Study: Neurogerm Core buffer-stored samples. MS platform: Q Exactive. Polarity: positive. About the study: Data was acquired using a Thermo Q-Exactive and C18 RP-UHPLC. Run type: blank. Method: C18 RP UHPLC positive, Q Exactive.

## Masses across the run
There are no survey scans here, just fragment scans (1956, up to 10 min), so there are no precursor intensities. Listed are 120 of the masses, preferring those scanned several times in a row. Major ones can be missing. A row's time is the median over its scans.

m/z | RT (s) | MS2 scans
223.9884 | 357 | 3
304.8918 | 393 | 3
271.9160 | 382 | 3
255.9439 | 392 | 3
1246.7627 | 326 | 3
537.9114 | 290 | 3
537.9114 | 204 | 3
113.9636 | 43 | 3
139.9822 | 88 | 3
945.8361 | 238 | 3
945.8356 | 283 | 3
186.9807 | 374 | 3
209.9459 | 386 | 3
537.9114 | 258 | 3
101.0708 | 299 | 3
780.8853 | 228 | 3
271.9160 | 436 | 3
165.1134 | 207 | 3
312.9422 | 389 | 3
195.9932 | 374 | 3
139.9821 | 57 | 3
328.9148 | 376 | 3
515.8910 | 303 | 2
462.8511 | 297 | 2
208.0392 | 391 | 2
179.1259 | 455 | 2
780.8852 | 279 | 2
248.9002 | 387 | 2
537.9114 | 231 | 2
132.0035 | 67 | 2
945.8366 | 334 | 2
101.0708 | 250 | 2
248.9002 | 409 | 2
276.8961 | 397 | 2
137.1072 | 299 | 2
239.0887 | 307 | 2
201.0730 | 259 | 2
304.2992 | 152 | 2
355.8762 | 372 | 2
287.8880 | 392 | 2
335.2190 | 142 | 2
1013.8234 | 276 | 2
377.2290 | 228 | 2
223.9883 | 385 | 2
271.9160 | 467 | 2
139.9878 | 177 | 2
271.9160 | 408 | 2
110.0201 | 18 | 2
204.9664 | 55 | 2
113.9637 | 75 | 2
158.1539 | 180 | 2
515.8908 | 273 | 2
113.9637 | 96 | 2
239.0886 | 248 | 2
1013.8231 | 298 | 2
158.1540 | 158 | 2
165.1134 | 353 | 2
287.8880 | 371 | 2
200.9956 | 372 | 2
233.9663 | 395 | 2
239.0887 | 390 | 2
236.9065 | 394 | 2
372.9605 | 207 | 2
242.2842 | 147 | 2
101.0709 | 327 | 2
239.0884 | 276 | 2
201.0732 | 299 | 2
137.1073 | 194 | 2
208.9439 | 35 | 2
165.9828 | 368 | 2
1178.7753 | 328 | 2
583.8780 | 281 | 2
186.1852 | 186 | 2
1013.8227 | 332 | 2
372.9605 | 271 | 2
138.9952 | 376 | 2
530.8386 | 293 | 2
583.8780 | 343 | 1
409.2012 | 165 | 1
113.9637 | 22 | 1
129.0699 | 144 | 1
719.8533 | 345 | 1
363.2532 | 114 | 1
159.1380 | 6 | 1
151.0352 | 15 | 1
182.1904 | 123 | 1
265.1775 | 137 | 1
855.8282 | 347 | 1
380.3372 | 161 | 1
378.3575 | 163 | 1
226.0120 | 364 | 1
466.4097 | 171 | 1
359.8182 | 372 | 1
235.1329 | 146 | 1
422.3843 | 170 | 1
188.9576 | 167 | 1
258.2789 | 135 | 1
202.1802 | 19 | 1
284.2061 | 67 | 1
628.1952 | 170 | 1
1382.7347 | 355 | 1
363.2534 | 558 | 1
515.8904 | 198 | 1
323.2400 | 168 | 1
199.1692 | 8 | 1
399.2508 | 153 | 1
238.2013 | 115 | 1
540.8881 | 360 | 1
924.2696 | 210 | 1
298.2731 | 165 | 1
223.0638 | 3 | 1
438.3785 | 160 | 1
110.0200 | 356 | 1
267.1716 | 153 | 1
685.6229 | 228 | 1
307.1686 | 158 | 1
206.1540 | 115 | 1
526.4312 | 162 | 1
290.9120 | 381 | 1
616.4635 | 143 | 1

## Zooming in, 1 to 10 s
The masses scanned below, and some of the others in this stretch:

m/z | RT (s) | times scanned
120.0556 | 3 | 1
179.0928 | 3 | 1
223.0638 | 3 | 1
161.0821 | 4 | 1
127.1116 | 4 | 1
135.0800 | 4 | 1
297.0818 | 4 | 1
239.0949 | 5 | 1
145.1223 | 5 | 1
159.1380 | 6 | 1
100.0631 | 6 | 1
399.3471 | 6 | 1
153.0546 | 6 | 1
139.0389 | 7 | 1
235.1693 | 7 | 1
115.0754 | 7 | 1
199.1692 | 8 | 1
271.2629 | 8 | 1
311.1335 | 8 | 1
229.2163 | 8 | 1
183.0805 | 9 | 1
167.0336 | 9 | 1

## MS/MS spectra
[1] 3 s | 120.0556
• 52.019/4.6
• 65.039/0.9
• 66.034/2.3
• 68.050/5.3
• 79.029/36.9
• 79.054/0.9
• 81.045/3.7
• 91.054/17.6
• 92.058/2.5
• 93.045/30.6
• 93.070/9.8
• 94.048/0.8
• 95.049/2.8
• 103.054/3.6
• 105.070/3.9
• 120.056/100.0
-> The ion is C6H6N3+.
Fragment ions:
- m/z 52.019 C3H2N+ (loss of C3H4N2)
- m/z 66.034 C4H4N+ (loss of C2H2N2)
- m/z 79.029 C4H3N2+ (loss of C2H3N)
- m/z 81.045 C4H5N2+ (loss of C2HN)
- m/z 93.045 C5H5N2+ (loss of HCN)
- m/z 120.056 precursor

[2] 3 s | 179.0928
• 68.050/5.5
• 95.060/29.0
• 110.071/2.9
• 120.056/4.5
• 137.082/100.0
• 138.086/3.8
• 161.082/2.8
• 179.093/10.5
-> The ion is C8H11N4O+.
Fragment ions:
- m/z 68.050 C4H6N+
- m/z 95.060 C5H7N2+ (loss of C3H4N2O)
- m/z 120.056 C6H6N3+ (loss of C2H5NO)
- m/z 137.082 C6H9N4+ (loss of C2H2O)
- m/z 179.093 precursor

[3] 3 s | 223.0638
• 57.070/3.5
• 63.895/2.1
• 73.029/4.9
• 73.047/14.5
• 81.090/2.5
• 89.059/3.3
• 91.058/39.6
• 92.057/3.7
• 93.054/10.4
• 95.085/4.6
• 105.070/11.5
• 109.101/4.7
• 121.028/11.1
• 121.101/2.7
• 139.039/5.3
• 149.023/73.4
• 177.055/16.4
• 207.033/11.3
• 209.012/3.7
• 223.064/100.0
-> No formula scored well. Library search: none.

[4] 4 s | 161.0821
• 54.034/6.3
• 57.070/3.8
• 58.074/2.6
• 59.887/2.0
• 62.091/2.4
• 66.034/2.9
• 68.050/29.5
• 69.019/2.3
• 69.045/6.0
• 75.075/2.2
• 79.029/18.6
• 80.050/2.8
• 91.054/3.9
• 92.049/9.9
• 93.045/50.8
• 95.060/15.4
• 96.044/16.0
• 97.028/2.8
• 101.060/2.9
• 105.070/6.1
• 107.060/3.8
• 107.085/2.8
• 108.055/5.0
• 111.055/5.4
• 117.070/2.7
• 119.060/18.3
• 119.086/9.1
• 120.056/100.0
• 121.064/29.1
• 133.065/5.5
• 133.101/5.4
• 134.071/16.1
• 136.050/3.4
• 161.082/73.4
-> The ion is C8H9N4+.
Fragment ions:
- m/z 54.034 C3H4N+
- m/z 68.050 C4H6N+ (loss of C4H3N3)
- m/z 69.045 C3H5N2+ (loss of C5H4N2)
- m/z 79.029 C4H3N2+ (loss of C4H6N2)
- m/z 92.049 C6H6N+ (loss of C2H3N3)
- m/z 93.045 C5H5N2+ (loss of C3H4N2)
- m/z 95.060 C5H7N2+ (loss of C3H2N2)
- m/z 108.055 C5H6N3+ (loss of C3H3N)
- m/z 119.060 C7H7N2+ (loss of CH2N2)
- m/z 120.056 C6H6N3+ (loss of C2H3N)
- m/z 121.064 C6H7N3+•
- m/z 134.071 C7H8N3+ (loss of HCN)
- m/z 161.082 precursor

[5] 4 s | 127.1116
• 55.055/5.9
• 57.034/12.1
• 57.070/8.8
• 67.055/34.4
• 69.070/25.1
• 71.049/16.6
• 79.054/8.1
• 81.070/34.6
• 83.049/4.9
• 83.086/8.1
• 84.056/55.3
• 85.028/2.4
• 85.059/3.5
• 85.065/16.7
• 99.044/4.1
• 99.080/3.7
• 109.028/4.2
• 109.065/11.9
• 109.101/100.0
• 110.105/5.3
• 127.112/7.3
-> Likely formula C8H14O ([M+H]+, ion C8H15O+).
Fragment ions:
- m/z 55.055 C4H7+ (loss of C4H8O)
- m/z 57.034 C3H5O+ (loss of C5H10)
- m/z 57.070 C4H9+ (loss of C4H6O)
- m/z 67.055 C5H7+ (loss of C3H8O)
- m/z 69.070 C5H9+ (loss of C3H6O)
- m/z 71.049 C4H7O+ (loss of C4H8)
- m/z 79.054 C6H7+
- m/z 81.070 C6H9+ (loss of C2H6O)
- m/z 83.049 C5H7O+ (loss of C3H8)
- m/z 83.086 C6H11+ (loss of C2H4O)
- m/z 85.065 C5H9O+ (loss of C3H6)
- m/z 109.101 C8H13+ (loss of H2O)
- m/z 127.112 precursor

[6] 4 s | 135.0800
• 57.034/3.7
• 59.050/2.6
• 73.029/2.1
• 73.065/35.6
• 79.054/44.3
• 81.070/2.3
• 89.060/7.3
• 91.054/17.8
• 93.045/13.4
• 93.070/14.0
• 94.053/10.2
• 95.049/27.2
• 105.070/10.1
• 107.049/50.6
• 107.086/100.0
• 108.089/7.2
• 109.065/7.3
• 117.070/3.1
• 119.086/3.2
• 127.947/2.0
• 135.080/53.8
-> The ion is C9H11O+.
Candidates for C9H10O [M+H]+, with the chance of each:
- Cinnamic alcohol, OCC=Cc1ccccc1, p=0.09
- Allyl phenyl ether, C=CCOc1ccccc1, p=0.06
- something else, p=0.85
Fragment ions:
- m/z 79.054 C6H7+ (loss of C3H4O)
- m/z 91.054 C7H7+ (loss of C2H4O)
- m/z 93.070 C7H9+ (loss of C2H2O)
- m/z 95.049 C6H7O+ (loss of C3H4)
- m/z 105.070 C8H9+ (loss of CH2O)
- m/z 107.049 C7H7O+ (loss of C2H4)
- m/z 107.086 C8H11+ (loss of CO)
- m/z 109.065 C7H9O+ (loss of C2H2)
- m/z 135.080 precursor

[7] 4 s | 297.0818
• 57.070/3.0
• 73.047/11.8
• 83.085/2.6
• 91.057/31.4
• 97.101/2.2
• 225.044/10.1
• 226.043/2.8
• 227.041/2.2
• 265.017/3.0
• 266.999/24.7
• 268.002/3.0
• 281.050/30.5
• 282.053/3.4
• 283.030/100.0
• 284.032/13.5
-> Probably not a sample metabolite as such: iron adduct ion, FeC10H25O4S+.

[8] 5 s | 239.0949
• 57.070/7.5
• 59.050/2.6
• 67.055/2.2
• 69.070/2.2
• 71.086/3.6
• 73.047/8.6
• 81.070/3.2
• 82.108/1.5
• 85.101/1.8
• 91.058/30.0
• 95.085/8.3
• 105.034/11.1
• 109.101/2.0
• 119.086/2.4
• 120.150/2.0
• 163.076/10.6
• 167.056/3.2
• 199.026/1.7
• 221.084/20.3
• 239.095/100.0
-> Mass differences fit H2O to 221.084. Formula candidates: C9H19O5S+, score 0.80. The first would be C9H18O5S as [M+H]+. Under C9H19O5S+: fragments: 221.084 C9H17O4S+, 119.086 C9H11+, 109.101 C8H13+, 105.034 C7H5O+, 95.085 C7H11+, 91.058 C4H11S+, 85.101 C6H13+, 81.070 C6H9+, 71.086 C5H11+, 69.070 C5H9+, 67.055 C5H7+, 59.050 C3H7O+, 57.070 C4H9+. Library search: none.

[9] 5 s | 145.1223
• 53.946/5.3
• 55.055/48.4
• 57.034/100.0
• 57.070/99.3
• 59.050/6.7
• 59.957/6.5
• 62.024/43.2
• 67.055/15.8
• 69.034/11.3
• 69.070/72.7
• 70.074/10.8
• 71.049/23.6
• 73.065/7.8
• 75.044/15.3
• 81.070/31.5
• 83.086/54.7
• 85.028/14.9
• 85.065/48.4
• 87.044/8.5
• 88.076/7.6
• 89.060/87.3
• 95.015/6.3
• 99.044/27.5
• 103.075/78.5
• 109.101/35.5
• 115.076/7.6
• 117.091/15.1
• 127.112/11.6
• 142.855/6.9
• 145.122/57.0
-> The ion is C8H17O2+.
Fragment ions:
- m/z 55.055 C4H7+ (loss of C4H10O2)
- m/z 57.034 C3H5O+ (loss of C5H12O)
- m/z 57.070 C4H9+ (loss of C4H8O2)
- m/z 59.050 C3H7O+ (loss of C5H10O)
- m/z 67.055 C5H7+
- m/z 69.034 C4H5O+
- m/z 69.070 C5H9+ (loss of C3H8O2)
- m/z 71.049 C4H7O+ (loss of C4H10O)
- m/z 73.065 C4H9O+ (loss of C4H8O)
- m/z 75.044 C3H7O2+ (loss of C5H10)
- m/z 81.070 C6H9+
- m/z 83.086 C6H11+ (loss of C2H6O2)
- m/z 85.065 C5H9O+ (loss of C3H8O)
- m/z 87.044 C4H7O2+ (loss of C4H10)
- m/z 103.075 C5H11O2+ (loss of C3H6)
- m/z 109.101 C8H13+ (loss of 2 H2O)
- m/z 115.076 C6H11O2+ (loss of C2H6)
- m/z 117.091 C6H13O2+ (loss of C2H4)
- m/z 127.112 C8H15O+ (loss of H2O)
- m/z 145.122 precursor

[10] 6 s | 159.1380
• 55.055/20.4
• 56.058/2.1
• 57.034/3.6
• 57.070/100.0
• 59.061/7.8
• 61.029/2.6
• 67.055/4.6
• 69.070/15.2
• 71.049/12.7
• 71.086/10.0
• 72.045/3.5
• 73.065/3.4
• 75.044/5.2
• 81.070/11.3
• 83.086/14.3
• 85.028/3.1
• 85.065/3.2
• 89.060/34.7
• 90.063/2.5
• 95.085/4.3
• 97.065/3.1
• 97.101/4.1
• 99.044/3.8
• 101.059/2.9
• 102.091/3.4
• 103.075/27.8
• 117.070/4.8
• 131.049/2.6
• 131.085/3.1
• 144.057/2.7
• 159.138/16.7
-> Likely formula C9H18O2 ([M+H]+, ion C9H19O2+).
Candidates for C9H18O2 [M+H]+, with the chance of each:
- Perlargonic acid, CCCCCCCCC(=O)O, p=0.11
- 7-methyloctanoic acid, CC(C)CCCCCC(=O)O, p=0.09
- 4-Methyl-octanoic Acid, CCCCC(C)CCC(=O)O, p=0.04
- something else, p=0.76
Fragment ions:
- m/z 55.055 C4H7+
- m/z 57.070 C4H9+
- m/z 67.055 C5H7+
- m/z 69.070 C5H9+ (loss of C4H10O2)
- m/z 71.049 C4H7O+ (loss of C5H12O)
- m/z 71.086 C5H11+ (loss of C4H8O2)
- m/z 75.044 C3H7O2+ (loss of C6H12)
- m/z 81.070 C6H9+
- m/z 83.086 C6H11+ (loss of C3H8O2)
- m/z 95.085 C7H11+
- m/z 97.101 C7H13+ (loss of C2H6O2)
- m/z 103.075 C5H11O2+ (loss of C4H8)
- m/z 159.138 precursor

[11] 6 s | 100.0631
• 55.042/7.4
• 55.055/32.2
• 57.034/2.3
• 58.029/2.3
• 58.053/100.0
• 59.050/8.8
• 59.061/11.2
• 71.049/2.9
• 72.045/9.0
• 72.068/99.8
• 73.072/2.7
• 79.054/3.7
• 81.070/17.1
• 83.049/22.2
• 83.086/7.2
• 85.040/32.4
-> Mass differences fit CO to 72.068, C2H2O to 58.053. No formula scored well. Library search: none.

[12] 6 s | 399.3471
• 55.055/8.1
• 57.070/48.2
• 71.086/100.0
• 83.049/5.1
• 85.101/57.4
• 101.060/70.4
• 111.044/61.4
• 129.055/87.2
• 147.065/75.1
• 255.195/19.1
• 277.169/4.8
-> Likely formula C24H46O4 ([M+H]+, ion C24H47O4+). Class: Fatty Acyls.
Candidates for C24H46O4 [M+H]+, with the chance of each:
- bis(7-methyloctyl) hexanedioate, CC(C)CCCCCCOC(=O)CCCCC(=O)OCCCCCCC(C)C, p=0.16
- dinonyl hexanedioate, CCCCCCCCCOC(=O)CCCCC(=O)OCCCCCCCCC, p=0.03
- something else, p=0.81
Fragment ions:
- m/z 55.055 C4H7+
- m/z 57.070 C4H9+
- m/z 71.086 C5H11+
- m/z 83.049 C5H7O+
- m/z 85.101 C6H13+
- m/z 101.060 C5H9O2+
- m/z 111.044 C6H7O2+
- m/z 129.055 C6H9O3+
- m/z 147.065 C6H11O4+
- m/z 255.195 C15H27O3+

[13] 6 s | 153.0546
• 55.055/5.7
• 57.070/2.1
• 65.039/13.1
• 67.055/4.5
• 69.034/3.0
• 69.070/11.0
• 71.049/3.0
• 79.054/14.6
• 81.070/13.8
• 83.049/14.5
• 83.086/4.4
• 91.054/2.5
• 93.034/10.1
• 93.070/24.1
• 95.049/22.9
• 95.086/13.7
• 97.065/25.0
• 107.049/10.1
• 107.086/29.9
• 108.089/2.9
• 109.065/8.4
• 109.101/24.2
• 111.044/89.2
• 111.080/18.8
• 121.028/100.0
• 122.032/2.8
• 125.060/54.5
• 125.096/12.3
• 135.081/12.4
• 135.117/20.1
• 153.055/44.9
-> Likely formula C8H8O3 ([M+H]+, ion C8H9O3+).
Candidates for C8H8O3 [M+H]+, with the chance of each:
- Vanillin, COc1cc(C=O)ccc1O, p=0.10
- something else, p=0.90
Fragment ions:
- m/z 55.055 C4H7+ (loss of C4H2O3)
- m/z 65.039 C5H5+ (loss of C3H4O3)
- m/z 67.055 C5H7+ (loss of C3H2O3)
- m/z 69.070 C5H9+ (loss of C3O3)
- m/z 79.054 C6H7+ (loss of C2H2O3)
- m/z 81.070 C6H9+ (loss of C2O3)
- m/z 83.049 C5H7O+ (loss of C3H2O2)
- m/z 93.034 C6H5O+ (loss of C2H4O2)
- m/z 95.049 C6H7O+ (loss of C2H2O2)
- m/z 97.065 C6H9O+ (loss of C2O2)
- m/z 107.049 C7H7O+ (loss of CH2O2)
- m/z 109.065 C7H9O+ (loss of CO2)
- m/z 111.044 C6H7O2+ (loss of C2H2O)
- m/z 121.028 C7H5O2+ (loss of CH4O)
- m/z 125.060 C7H9O2+ (loss of CO)
- m/z 153.055 precursor

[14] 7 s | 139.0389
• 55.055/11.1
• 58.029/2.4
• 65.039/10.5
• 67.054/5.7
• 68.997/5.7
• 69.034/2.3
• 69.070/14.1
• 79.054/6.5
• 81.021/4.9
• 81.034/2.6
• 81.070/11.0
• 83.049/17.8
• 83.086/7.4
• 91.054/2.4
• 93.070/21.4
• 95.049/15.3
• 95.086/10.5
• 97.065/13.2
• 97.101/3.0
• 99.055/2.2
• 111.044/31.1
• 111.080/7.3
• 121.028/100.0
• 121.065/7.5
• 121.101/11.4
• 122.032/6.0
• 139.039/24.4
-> Likely formula C7H6O3 ([M+H]+, ion C7H7O3+).
Candidates for C7H6O3 [M+H]+, with the chance of each:
- 3-(furan-2-yl)prop-2-enoic acid, O=C(O)C=Cc1ccco1, p=0.13
- 5-(2-oxopropylidene)furan-2-one, CC(=O)C=C1C=CC(=O)O1, p=0.05
- something else, p=0.82
Fragment ions:
- m/z 55.055 C4H7+ (loss of C3O3)
- m/z 65.039 C5H5+ (loss of C2H2O3)
- m/z 67.054 C5H7+ (loss of C2O3)
- m/z 68.997 C3HO2+ (loss of C4H6O)
- m/z 83.049 C5H7O+ (loss of C2O2)
- m/z 95.049 C6H7O+ (loss of CO2)
- m/z 111.044 C6H7O2+ (loss of CO)
- m/z 121.028 C7H5O2+ (loss of H2O)
- m/z 139.039 precursor

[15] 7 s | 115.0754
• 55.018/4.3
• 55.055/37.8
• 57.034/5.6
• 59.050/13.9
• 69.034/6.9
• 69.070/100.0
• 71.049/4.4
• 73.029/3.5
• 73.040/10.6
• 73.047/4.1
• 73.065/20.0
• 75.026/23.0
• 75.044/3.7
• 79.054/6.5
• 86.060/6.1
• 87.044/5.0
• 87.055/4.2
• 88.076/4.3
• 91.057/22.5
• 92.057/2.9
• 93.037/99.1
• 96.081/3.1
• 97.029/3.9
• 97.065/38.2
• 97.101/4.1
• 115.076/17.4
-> Likely formula C6H10O2 ([M+H]+, ion C6H11O2+). Class: Lactones.
Candidates for C6H10O2 [M+H]+, with the chance of each:
- 5-Hexanolide, CC1CCCC(=O)O1, p=0.08
- Caprolactone, O=C1CCCCCO1, p=0.07
- something else, p=0.85
Fragment ions:
- m/z 55.018 C3H3O+ (loss of C3H8O)
- m/z 55.055 C4H7+ (loss of C2H4O2)
- m/z 57.034 C3H5O+ (loss of C3H6O)
- m/z 59.050 C3H7O+ (loss of C3H4O)
- m/z 69.034 C4H5O+ (loss of C2H6O)
- m/z 69.070 C5H9+ (loss of CH2O2)
- m/z 71.049 C4H7O+ (loss of C2H4O)
- m/z 73.065 C4H9O+ (loss of C2H2O)
- m/z 79.054 C6H7+ (loss of 2 H2O)
- m/z 87.044 C4H7O2+ (loss of C2H4)
- m/z 97.065 C6H9O+ (loss of H2O)
- m/z 115.076 precursor

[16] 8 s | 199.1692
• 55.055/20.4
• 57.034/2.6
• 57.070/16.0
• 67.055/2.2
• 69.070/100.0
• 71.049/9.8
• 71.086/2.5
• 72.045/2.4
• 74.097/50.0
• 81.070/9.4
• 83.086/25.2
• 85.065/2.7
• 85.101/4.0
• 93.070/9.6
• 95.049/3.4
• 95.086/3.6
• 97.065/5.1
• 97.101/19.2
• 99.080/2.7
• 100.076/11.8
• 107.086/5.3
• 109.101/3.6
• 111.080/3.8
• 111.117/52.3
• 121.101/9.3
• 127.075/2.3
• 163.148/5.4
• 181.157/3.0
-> Likely formula C12H22O2 ([M+H]+, ion C12H23O2+).
Fragment ions:
- m/z 55.055 C4H7+
- m/z 57.070 C4H9+
- m/z 69.070 C5H9+
- m/z 71.049 C4H7O+
- m/z 81.070 C6H9+
- m/z 83.086 C6H11+
- m/z 85.101 C6H13+
- m/z 93.070 C7H9+
- m/z 97.065 C6H9O+
- m/z 97.101 C7H13+
- m/z 107.086 C8H11+
- m/z 111.117 C8H15+ (loss of C4H8O2)
- m/z 121.101 C9H13+
- m/z 163.148 C12H19+ (loss of 2 H2O)

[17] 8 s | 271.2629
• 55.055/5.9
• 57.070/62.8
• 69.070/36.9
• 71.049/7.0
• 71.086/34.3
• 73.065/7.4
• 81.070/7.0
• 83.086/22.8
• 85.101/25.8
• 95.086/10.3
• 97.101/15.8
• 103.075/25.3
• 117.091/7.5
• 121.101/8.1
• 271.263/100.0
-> Likely formula C17H34O2 ([M+H]+, ion C17H35O2+). Class: Fatty Acyls.
Candidates for C17H34O2 [M+H]+, with the chance of each:
- Methyl hexadecanoate, CCCCCCCCCCCCCCCC(=O)OC, p=0.37
- something else, p=0.63
Fragment ions:
- m/z 55.055 C4H7+
- m/z 57.070 C4H9+
- m/z 69.070 C5H9+
- m/z 71.049 C4H7O+
- m/z 71.086 C5H11+
- m/z 73.065 C4H9O+
- m/z 81.070 C6H9+
- m/z 83.086 C6H11+
- m/z 85.101 C6H13+
- m/z 95.086 C7H11+
- m/z 97.101 C7H13+
- m/z 103.075 C5H11O2+
- m/z 117.091 C6H13O2+
- m/z 121.101 C9H13+
- m/z 271.263 precursor

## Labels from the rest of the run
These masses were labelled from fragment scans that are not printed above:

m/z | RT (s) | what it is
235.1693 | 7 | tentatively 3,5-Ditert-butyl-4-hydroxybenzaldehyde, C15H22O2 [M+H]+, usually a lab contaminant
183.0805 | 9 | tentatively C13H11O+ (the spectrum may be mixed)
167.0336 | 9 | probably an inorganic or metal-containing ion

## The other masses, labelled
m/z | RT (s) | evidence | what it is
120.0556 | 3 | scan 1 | C6H6N3+
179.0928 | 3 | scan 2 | C8H11N4O+
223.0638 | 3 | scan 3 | unknown
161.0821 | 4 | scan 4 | C8H9N4+
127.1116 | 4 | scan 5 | probably C8H14O [M+H]+
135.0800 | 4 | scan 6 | C9H11O+
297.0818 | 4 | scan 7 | probably an iron adduct ion
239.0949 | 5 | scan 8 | unknown
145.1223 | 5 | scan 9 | C8H17O2+
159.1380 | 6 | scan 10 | probably C9H18O2 [M+H]+
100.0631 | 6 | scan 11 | unknown
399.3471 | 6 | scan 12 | probably C24H46O4 [M+H]+
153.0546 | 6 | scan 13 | probably C8H8O3 [M+H]+
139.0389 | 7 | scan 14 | probably C7H6O3 [M+H]+
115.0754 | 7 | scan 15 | probably C6H10O2 [M+H]+
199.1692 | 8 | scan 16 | probably C12H22O2 [M+H]+
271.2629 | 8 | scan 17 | probably C17H34O2 [M+H]+
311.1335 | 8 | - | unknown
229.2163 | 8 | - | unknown